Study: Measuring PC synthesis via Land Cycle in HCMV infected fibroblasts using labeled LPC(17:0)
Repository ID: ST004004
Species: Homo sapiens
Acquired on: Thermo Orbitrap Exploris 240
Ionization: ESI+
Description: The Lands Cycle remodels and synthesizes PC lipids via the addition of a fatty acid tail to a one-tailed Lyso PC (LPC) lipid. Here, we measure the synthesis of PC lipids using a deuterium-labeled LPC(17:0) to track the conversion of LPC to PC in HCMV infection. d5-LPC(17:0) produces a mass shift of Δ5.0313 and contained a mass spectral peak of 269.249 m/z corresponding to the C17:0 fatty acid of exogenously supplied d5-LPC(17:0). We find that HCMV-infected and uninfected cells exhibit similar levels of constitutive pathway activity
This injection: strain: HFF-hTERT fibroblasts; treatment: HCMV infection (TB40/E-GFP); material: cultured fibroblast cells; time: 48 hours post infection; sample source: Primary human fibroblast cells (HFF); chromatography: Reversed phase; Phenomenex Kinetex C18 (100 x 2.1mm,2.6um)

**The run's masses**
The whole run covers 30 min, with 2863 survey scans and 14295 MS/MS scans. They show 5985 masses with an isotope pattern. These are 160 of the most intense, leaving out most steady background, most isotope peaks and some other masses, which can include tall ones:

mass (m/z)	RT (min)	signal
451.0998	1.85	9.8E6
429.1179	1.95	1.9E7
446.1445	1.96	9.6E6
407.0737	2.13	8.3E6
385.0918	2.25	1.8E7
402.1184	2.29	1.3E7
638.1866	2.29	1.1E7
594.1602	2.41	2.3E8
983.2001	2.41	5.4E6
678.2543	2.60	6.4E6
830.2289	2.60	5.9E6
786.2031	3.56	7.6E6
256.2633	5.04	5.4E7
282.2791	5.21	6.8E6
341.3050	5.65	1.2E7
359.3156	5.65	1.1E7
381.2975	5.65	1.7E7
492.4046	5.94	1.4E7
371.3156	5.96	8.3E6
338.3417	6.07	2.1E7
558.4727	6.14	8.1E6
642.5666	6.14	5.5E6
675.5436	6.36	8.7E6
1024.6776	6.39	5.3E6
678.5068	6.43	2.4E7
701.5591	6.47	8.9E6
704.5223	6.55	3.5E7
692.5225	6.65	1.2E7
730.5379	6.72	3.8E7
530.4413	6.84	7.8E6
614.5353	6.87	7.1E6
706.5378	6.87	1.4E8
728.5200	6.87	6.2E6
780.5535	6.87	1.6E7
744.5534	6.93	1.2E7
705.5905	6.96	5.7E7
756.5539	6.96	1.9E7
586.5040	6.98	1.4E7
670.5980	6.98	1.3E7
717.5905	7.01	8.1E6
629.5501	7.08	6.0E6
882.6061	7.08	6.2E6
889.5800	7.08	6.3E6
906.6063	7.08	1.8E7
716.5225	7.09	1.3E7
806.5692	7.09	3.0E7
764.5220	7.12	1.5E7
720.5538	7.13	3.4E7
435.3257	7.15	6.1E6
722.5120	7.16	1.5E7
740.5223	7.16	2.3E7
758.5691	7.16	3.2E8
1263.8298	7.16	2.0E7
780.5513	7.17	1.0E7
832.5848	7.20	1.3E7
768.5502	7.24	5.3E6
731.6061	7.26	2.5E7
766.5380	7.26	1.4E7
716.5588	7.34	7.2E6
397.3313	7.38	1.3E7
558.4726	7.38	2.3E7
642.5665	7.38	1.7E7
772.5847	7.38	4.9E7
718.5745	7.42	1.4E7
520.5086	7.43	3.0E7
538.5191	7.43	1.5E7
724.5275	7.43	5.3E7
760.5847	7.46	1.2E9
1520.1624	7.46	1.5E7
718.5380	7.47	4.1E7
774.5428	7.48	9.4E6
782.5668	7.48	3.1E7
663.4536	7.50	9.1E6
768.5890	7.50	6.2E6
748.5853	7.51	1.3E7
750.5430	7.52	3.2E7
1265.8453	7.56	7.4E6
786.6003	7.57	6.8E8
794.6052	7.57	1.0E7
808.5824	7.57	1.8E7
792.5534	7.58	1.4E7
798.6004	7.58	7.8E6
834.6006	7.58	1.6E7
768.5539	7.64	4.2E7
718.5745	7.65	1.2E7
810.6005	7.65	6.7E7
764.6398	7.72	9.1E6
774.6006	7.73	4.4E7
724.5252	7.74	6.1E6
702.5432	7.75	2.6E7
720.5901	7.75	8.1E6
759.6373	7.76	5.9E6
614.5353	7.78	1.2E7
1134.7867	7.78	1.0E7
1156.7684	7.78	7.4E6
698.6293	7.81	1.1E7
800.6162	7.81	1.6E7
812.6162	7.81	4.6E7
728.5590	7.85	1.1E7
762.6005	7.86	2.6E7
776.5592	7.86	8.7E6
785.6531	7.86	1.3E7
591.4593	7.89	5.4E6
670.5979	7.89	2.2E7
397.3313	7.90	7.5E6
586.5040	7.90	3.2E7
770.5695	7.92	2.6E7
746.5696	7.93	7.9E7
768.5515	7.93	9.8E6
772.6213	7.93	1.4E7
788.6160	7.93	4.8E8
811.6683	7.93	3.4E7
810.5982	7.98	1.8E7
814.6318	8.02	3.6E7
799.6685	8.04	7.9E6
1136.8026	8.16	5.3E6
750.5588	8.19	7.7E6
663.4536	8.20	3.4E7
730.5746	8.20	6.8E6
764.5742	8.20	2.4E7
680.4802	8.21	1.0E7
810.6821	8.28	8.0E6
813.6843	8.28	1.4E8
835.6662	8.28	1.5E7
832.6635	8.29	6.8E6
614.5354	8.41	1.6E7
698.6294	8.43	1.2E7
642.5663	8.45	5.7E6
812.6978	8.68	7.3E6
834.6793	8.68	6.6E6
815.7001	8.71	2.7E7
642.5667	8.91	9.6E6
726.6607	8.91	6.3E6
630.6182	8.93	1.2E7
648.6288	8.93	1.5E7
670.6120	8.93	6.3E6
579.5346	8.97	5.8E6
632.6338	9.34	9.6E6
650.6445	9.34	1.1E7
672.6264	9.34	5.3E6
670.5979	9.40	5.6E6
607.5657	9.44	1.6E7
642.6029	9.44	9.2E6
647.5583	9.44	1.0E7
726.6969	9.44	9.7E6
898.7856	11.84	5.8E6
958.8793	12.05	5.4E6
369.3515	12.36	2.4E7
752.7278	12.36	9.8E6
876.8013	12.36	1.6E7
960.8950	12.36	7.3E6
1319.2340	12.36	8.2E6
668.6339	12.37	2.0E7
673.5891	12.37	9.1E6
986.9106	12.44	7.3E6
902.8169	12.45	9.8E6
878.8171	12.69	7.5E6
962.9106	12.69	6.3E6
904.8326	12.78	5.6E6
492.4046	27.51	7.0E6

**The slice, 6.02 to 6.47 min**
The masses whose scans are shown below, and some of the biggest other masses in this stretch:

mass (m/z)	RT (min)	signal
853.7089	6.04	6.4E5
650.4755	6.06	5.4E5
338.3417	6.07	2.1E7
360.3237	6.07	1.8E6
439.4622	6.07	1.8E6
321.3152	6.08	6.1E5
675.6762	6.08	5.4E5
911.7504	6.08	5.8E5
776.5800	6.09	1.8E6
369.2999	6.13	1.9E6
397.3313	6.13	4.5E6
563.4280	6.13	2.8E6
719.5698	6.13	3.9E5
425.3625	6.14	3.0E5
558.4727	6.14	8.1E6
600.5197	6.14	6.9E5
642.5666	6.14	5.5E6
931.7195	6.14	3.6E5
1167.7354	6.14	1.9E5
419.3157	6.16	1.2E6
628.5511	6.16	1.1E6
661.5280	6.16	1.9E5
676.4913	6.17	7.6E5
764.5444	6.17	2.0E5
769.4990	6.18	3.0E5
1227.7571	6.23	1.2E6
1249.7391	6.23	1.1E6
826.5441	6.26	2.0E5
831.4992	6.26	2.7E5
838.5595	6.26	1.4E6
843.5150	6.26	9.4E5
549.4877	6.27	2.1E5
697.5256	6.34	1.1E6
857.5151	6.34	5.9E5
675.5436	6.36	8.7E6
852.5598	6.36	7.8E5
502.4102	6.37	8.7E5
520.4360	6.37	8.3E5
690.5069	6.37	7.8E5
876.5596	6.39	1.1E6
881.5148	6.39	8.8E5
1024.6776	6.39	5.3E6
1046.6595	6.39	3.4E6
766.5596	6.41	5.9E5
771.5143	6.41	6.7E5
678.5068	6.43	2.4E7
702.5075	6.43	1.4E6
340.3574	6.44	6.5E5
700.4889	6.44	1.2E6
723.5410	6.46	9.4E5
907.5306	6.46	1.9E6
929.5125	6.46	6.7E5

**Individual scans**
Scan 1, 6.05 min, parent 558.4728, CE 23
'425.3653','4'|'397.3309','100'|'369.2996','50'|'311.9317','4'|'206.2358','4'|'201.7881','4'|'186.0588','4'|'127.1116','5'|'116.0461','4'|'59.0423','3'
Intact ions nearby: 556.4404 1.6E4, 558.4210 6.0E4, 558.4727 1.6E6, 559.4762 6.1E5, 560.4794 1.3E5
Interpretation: C32H64NO6+; most likely C32H60O6 as [M+NH4]+. No structure assigned. Likely class: Glycerolipids.
Annotated peaks: m/z 397.3309 C24H45O4+; m/z 369.2996 C22H41O4+; m/z 127.1116 C8H15O+

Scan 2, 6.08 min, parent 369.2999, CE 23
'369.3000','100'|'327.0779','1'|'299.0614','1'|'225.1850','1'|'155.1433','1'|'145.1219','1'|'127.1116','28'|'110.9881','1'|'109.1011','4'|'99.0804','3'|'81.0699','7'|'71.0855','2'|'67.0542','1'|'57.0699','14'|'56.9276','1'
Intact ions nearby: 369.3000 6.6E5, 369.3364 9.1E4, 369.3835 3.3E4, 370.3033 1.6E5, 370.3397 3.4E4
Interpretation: Appears at about the same time as scan 1, whose fragments include this mass, so it may be a piece broken off in the ion source. From this scan alone: Composition C22H41O4+; not identified further. May be an in-source fragment.
Annotated peaks: m/z 369.3000 C22H41O4+ (precursor); m/z 127.1116 C8H15O+; m/z 109.1011 C8H13+; m/z 99.0804 C6H11O+; m/z 81.0699 C6H9+; m/z 71.0855 C5H11+; m/z 57.0699 C4H9+

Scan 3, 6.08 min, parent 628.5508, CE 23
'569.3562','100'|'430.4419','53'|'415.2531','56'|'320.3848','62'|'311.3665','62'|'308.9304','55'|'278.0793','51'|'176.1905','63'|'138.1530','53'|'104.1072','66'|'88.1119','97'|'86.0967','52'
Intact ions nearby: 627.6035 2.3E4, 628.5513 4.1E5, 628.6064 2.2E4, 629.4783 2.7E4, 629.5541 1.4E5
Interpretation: Best ion formula, uncertain: C37H74NO6+. A better scan would help confirm this.

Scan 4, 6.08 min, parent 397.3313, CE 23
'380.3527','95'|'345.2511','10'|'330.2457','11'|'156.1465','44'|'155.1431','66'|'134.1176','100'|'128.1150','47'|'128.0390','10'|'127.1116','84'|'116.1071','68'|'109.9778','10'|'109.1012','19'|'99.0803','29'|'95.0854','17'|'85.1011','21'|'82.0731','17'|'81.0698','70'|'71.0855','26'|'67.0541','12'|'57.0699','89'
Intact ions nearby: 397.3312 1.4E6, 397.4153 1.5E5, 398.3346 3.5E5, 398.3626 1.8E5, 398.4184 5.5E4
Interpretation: Comes out with scan 1, whose fragments include this mass, so it may be a piece broken off in the ion source. Without that clue: Best ion formula, uncertain: C24H45O4+. A better scan would help confirm this.
Annotated peaks: m/z 155.1431 C10H19O+; m/z 127.1116 C8H15O+; m/z 109.1012 C8H13+; m/z 99.0803 C6H11O+; m/z 95.0854 C7H11+; m/z 85.1011 C6H13+; m/z 81.0698 C6H9+; m/z 71.0855 C5H11+; m/z 67.0541 C5H7+; m/z 57.0699 C4H9+

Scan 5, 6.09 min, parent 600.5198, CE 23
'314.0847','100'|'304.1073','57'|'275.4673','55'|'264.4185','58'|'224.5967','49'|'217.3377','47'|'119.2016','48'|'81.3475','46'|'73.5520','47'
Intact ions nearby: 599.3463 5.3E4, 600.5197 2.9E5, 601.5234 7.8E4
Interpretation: Composition C35H70NO6+; not identified further. A better scan would help confirm this. Some main peaks are unassigned, so the spectrum may be mixed.

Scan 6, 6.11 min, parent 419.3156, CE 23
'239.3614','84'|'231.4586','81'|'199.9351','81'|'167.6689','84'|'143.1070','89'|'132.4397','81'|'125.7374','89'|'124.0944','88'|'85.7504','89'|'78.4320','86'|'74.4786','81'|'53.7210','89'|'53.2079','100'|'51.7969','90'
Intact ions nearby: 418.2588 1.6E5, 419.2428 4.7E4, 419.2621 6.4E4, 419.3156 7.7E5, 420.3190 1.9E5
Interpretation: Composition C26H43O4+; not identified further. Some main peaks are unassigned, so the spectrum may be mixed.

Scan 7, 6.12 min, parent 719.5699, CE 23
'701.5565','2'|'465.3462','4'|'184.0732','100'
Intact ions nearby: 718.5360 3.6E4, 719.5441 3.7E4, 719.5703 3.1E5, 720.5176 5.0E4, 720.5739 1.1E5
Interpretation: C39H80N2O7P+; most likely C39H79N2O7P as [M+H]+. No structure assigned.
Annotated peaks: m/z 184.0732 C5H15NO4P+

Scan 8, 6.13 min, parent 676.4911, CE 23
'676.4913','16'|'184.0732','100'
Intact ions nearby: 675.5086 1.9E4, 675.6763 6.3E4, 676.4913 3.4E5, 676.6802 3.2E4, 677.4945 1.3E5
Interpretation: [M+H]+ of PC 28:1, C36H70NO8P.
Annotated peaks: m/z 676.4913 C36H71NO8P+ (precursor); m/z 184.0732 C5H15NO4P+

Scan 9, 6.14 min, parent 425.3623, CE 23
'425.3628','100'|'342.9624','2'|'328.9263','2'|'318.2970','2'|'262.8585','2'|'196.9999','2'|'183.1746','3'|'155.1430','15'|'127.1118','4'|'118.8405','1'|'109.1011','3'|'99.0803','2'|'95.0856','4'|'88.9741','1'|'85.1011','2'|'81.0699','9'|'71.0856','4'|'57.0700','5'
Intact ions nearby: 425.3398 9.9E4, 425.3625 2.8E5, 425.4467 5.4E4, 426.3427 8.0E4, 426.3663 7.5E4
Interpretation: Composition C26H49O4+; not identified further.
Annotated peaks: m/z 425.3628 C26H49O4+ (precursor); m/z 183.1746 C12H23O+; m/z 155.1430 C10H19O+; m/z 127.1118 C8H15O+; m/z 109.1011 C8H13+; m/z 99.0803 C6H11O+; m/z 95.0856 C7H11+; m/z 85.1011 C6H13+; m/z 81.0699 C6H9+; m/z 71.0856 C5H11+; m/z 57.0700 C4H9+

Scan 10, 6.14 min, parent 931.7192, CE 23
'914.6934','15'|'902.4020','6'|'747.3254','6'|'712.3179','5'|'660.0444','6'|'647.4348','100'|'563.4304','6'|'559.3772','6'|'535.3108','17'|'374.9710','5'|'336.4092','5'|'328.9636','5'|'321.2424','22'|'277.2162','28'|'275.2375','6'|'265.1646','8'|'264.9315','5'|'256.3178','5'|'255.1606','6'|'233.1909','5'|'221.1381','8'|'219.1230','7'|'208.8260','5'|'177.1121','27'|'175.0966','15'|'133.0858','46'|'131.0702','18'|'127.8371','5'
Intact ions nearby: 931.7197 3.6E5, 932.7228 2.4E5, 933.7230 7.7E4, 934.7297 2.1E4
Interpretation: Mass differences fit NH3 to 914.6934. No formula scored well. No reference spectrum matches.

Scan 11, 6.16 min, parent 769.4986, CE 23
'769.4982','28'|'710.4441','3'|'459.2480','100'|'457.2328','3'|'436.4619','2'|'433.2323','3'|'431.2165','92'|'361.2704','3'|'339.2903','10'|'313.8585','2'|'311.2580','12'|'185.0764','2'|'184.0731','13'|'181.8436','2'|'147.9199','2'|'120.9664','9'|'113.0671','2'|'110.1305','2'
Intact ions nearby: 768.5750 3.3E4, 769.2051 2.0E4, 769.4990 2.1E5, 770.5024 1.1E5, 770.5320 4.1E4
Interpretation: C40H75NaO10P+; most likely C40H75O10P as [M+Na]+. No structure assigned. Likely class: Glycerophospholipids.
Annotated peaks: m/z 769.4982 C40H75NaO10P+ (precursor); m/z 459.2480 C21H41NaO7P+; m/z 431.2165 C19H37NaO7P+; m/z 311.2580 C19H35O3+

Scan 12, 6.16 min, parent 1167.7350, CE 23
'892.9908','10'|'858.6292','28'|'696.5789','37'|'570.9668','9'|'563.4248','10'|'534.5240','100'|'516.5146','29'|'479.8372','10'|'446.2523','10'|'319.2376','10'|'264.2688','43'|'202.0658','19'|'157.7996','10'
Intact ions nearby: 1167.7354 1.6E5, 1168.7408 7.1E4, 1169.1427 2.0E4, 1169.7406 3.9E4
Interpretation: Composition C58H107N2O21+; not identified further. Likely class: Sphingolipids.
Annotated peaks: m/z 858.6292 C47H88NO12+; m/z 516.5146 C35H66NO+; m/z 446.2523 C25H36NO6+; m/z 319.2376 C19H31N2O2+; m/z 264.2688 C18H34N+; m/z 202.0658 C15H8N+

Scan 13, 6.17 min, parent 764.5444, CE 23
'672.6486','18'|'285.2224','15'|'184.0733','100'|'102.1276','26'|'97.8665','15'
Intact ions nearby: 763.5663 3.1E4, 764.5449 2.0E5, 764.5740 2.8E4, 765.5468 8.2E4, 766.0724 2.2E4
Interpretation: Comes out with scan 11, and the two masses fit one molecule, C40H75O10P, as [M+Na]+ there and [M+NH4]+ here. That would make the ion C40H79NO10P+.
Annotated peaks: m/z 184.0733 C5H15NO4P+; m/z 102.1276 C6H16N+

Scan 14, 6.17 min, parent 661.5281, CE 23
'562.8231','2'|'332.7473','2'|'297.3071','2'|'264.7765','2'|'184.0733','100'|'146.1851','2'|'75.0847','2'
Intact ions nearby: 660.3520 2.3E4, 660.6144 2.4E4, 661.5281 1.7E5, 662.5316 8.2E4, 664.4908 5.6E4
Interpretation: Level 3: SM 31:1;O2 | C36H73N2O6P | [M+H]+.
Annotated peaks: m/z 184.0733 C5H15NO4P+

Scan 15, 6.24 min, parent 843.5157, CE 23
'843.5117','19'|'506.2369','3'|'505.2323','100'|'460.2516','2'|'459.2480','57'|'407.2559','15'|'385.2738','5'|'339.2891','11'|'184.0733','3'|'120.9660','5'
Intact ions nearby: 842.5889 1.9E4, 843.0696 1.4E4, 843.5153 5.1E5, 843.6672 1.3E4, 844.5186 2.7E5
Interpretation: C46H77NaO10P+; most likely C46H77O10P as [M+Na]+. No structure assigned. Likely class: Glycerophospholipids.
Annotated peaks: m/z 843.5117 C46H77NaO10P+ (precursor); m/z 505.2323 C25H39NaO7P+; m/z 459.2480 C21H41NaO7P+; m/z 385.2738 C25H37O3+; m/z 339.2891 C21H39O3+

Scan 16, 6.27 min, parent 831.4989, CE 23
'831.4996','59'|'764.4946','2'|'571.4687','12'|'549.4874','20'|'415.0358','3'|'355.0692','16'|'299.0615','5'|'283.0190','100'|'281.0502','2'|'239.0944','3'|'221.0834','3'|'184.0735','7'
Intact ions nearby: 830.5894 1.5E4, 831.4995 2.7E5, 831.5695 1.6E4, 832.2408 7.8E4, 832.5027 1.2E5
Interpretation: C41H77NaO13P+; most likely C41H77O13P as [M+Na]+. No structure assigned. Likely class: Glycerophospholipids.
Annotated peaks: m/z 831.4996 C41H77NaO13P+ (precursor); m/z 571.4687 C35H64NaO4+; m/z 549.4874 C35H65O4+; m/z 283.0190 C6H13NaO9P+

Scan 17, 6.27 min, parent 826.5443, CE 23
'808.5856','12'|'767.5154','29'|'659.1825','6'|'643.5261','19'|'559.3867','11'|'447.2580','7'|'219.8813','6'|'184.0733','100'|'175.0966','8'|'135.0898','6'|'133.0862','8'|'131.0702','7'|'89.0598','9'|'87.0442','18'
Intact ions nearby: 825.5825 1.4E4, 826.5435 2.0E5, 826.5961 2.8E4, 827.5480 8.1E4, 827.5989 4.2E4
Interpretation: Comes out with scan 16, and the two masses fit one molecule, C41H77O13P, as [M+Na]+ there and [M+NH4]+ here. That would make the ion C41H81NO13P+.
Annotated peaks: m/z 447.2580 C22H39O9+; m/z 184.0733 C5H15NO4P+; m/z 175.0966 C8H15O4+; m/z 133.0862 C6H13O3+; m/z 131.0702 C6H11O3+; m/z 89.0598 C4H9O2+; m/z 87.0442 C4H7O2+

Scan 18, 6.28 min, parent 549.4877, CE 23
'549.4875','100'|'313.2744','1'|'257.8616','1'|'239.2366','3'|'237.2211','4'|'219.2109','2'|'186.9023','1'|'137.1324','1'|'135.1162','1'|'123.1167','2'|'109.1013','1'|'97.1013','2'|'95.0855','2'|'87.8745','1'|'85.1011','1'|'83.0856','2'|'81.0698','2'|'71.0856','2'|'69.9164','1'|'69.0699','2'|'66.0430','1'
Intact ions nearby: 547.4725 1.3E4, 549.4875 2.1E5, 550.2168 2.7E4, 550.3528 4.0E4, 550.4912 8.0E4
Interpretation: Appears at about the same time as scan 16, whose fragments include this mass, so it may be a piece broken off in the ion source. Without that clue: C35H65O4+; most likely C35H66O5 as [M+H-H2O]+. No structure assigned. Likely class: Glycerolipids.
Annotated peaks: m/z 549.4875 C35H65O4+ (precursor); m/z 313.2744 C19H37O3+; m/z 239.2366 C16H31O+; m/z 237.2211 C16H29O+; m/z 219.2109 C16H27+; m/z 137.1324 C10H17+; m/z 135.1162 C10H15+; m/z 123.1167 C9H15+; m/z 109.1013 C8H13+; m/z 97.1013 C7H13+; m/z 95.0855 C7H11+; m/z 85.1011 C6H13+; m/z 83.0856 C6H11+; m/z 81.0698 C6H9+; m/z 71.0856 C5H11+; m/z 69.0699 C5H9+

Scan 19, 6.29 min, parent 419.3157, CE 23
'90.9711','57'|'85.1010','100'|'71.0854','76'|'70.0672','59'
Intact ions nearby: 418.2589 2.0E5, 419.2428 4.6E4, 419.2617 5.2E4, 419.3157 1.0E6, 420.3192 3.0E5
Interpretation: Composition C26H43O4+; not identified further.
Annotated peaks: m/z 85.1010 C6H13+; m/z 71.0854 C5H11+

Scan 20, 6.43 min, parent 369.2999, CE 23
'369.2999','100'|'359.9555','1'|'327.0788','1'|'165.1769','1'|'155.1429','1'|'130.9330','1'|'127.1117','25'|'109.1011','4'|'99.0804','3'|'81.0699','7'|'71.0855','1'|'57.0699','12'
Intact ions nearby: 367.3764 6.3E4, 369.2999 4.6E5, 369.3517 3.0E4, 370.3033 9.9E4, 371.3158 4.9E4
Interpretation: This mass peaks at the same time as that of scan 1, which has this ion among its fragments, so it may be a piece formed before the scan. Without that clue: Composition C22H41O4+; not identified further. Likely class: Fatty Acyls.
Annotated peaks: m/z 369.2999 C22H41O4+ (precursor); m/z 127.1117 C8H15O+; m/z 109.1011 C8H13+; m/z 99.0804 C6H11O+; m/z 81.0699 C6H9+; m/z 71.0855 C5H11+; m/z 57.0699 C4H9+

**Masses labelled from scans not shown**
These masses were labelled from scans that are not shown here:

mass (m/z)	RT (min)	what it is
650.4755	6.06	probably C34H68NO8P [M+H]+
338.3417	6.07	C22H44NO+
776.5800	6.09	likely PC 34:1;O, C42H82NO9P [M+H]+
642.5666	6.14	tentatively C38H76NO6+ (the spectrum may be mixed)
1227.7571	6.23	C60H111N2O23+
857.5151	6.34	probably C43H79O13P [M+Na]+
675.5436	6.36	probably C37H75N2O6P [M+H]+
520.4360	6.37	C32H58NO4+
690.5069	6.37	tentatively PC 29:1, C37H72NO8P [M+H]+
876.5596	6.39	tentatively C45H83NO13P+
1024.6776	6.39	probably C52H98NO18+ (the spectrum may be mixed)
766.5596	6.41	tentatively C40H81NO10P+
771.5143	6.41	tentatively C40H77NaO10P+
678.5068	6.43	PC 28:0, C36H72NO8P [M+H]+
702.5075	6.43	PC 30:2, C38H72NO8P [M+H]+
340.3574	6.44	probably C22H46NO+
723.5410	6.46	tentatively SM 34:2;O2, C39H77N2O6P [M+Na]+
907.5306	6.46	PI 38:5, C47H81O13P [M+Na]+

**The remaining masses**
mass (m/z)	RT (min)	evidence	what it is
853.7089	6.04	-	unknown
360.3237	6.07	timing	probably [M+Na]+ of the molecule that gives 338.3417 (C22H43NO)
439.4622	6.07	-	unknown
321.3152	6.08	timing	probably [M+H-NH3]+ of the molecule that gives 338.3417 (C22H43NO)
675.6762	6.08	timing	probably [2M+H]+ of the molecule that gives 338.3417 (C22H43NO)
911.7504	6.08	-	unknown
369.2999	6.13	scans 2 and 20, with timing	C22H41O4+, probably an in-source fragment of the molecule that gives 558.4727 (C32H60O6)
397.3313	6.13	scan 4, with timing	C24H45O4+, probably an in-source fragment of the molecule that gives 558.4727 (C32H60O6)
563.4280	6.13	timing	probably [M+Na]+ of the molecule that gives 558.4727 (C32H60O6)
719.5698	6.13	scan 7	probably C39H79N2O7P [M+H]+
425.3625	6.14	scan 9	C26H49O4+
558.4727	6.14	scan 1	probably C32H60O6 [M+NH4]+
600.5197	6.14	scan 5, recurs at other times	probably C35H70NO6+ (the spectrum may be mixed) (perhaps background, or a peak's tail)
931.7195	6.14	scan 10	unknown
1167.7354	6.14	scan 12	C58H107N2O21+
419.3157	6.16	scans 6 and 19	probably C26H43O4+ (the spectrum may be mixed)
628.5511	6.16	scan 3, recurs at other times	tentatively C37H74NO6+ (perhaps background, or a peak's tail)
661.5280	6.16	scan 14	SM 31:1;O2, C36H73N2O6P [M+H]+
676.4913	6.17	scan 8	PC 28:1, C36H70NO8P [M+H]+
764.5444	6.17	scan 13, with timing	probably [M+NH4]+ of the molecule that gives 769.4990 (C40H75O10P)
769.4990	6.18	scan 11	probably C40H75O10P [M+Na]+
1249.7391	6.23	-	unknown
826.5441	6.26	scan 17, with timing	probably [M+NH4]+ of the molecule that gives 831.4992 (C41H77O13P)
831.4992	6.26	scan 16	probably C41H77O13P [M+Na]+
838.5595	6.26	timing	probably [M+NH4]+ of the molecule that gives 843.5150 (C46H77O10P)
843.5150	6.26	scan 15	probably C46H77O10P [M+Na]+
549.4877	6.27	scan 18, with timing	C35H65O4+, probably an in-source fragment of the molecule that gives 831.4992 (C41H77O13P)
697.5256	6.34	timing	probably [M+Na]+ of the molecule that gives 675.5436 (C37H75N2O6P)
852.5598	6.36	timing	probably [M+NH4]+ of the molecule that gives 857.5151 (C43H79O13P)
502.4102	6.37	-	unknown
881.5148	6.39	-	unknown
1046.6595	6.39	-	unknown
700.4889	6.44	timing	probably [M+Na]+ of the molecule that gives 678.5068 (PC 28:0)
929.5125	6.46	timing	probably [M+2Na-H]+ of the molecule that gives 907.5306 (PI 38:5)

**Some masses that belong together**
- At 6.07 min, 4 masses probably come from one molecule, C22H43NO: 338.3417 [M+H]+, 360.3237 [M+Na]+, 675.6762 [2M+H]+ and 321.3152 [M+H-NH3]+.
- At 6.14 min, 4 masses probably come from one molecule, C32H60O6: 558.4727 [M+NH4]+, 563.4280 [M+Na]+, 369.2999 fragment and 397.3313 fragment.
- At 6.18 min, 2 masses probably come from one molecule, C40H75O10P: 769.4990 [M+Na]+ and 764.5444 [M+NH4]+.
- At 6.26 min, 2 masses probably come from one molecule, C46H77O10P: 843.5150 [M+Na]+ and 838.5595 [M+NH4]+.
- At 6.26 min, 3 masses probably come from one molecule, C41H77O13P: 831.4992 [M+Na]+, 826.5441 [M+NH4]+ and 549.4877 fragment.
- At 6.34 min, 2 masses probably come from one molecule, C43H79O13P: 857.5151 [M+Na]+ and 852.5598 [M+NH4]+.
- At 6.36 min, 2 masses probably come from one molecule, C37H75N2O6P: 675.5436 [M+H]+ and 697.5256 [M+Na]+.
- At 6.43 min, 2 masses probably come from one molecule, PC 28:0 (C36H72NO8P): 678.5068 [M+H]+ and 700.4889 [M+Na]+.
- At 6.46 min, 2 masses probably come from one molecule, PI 38:5 (C47H81O13P): 907.5306 [M+Na]+ and 929.5125 [M+2Na-H]+.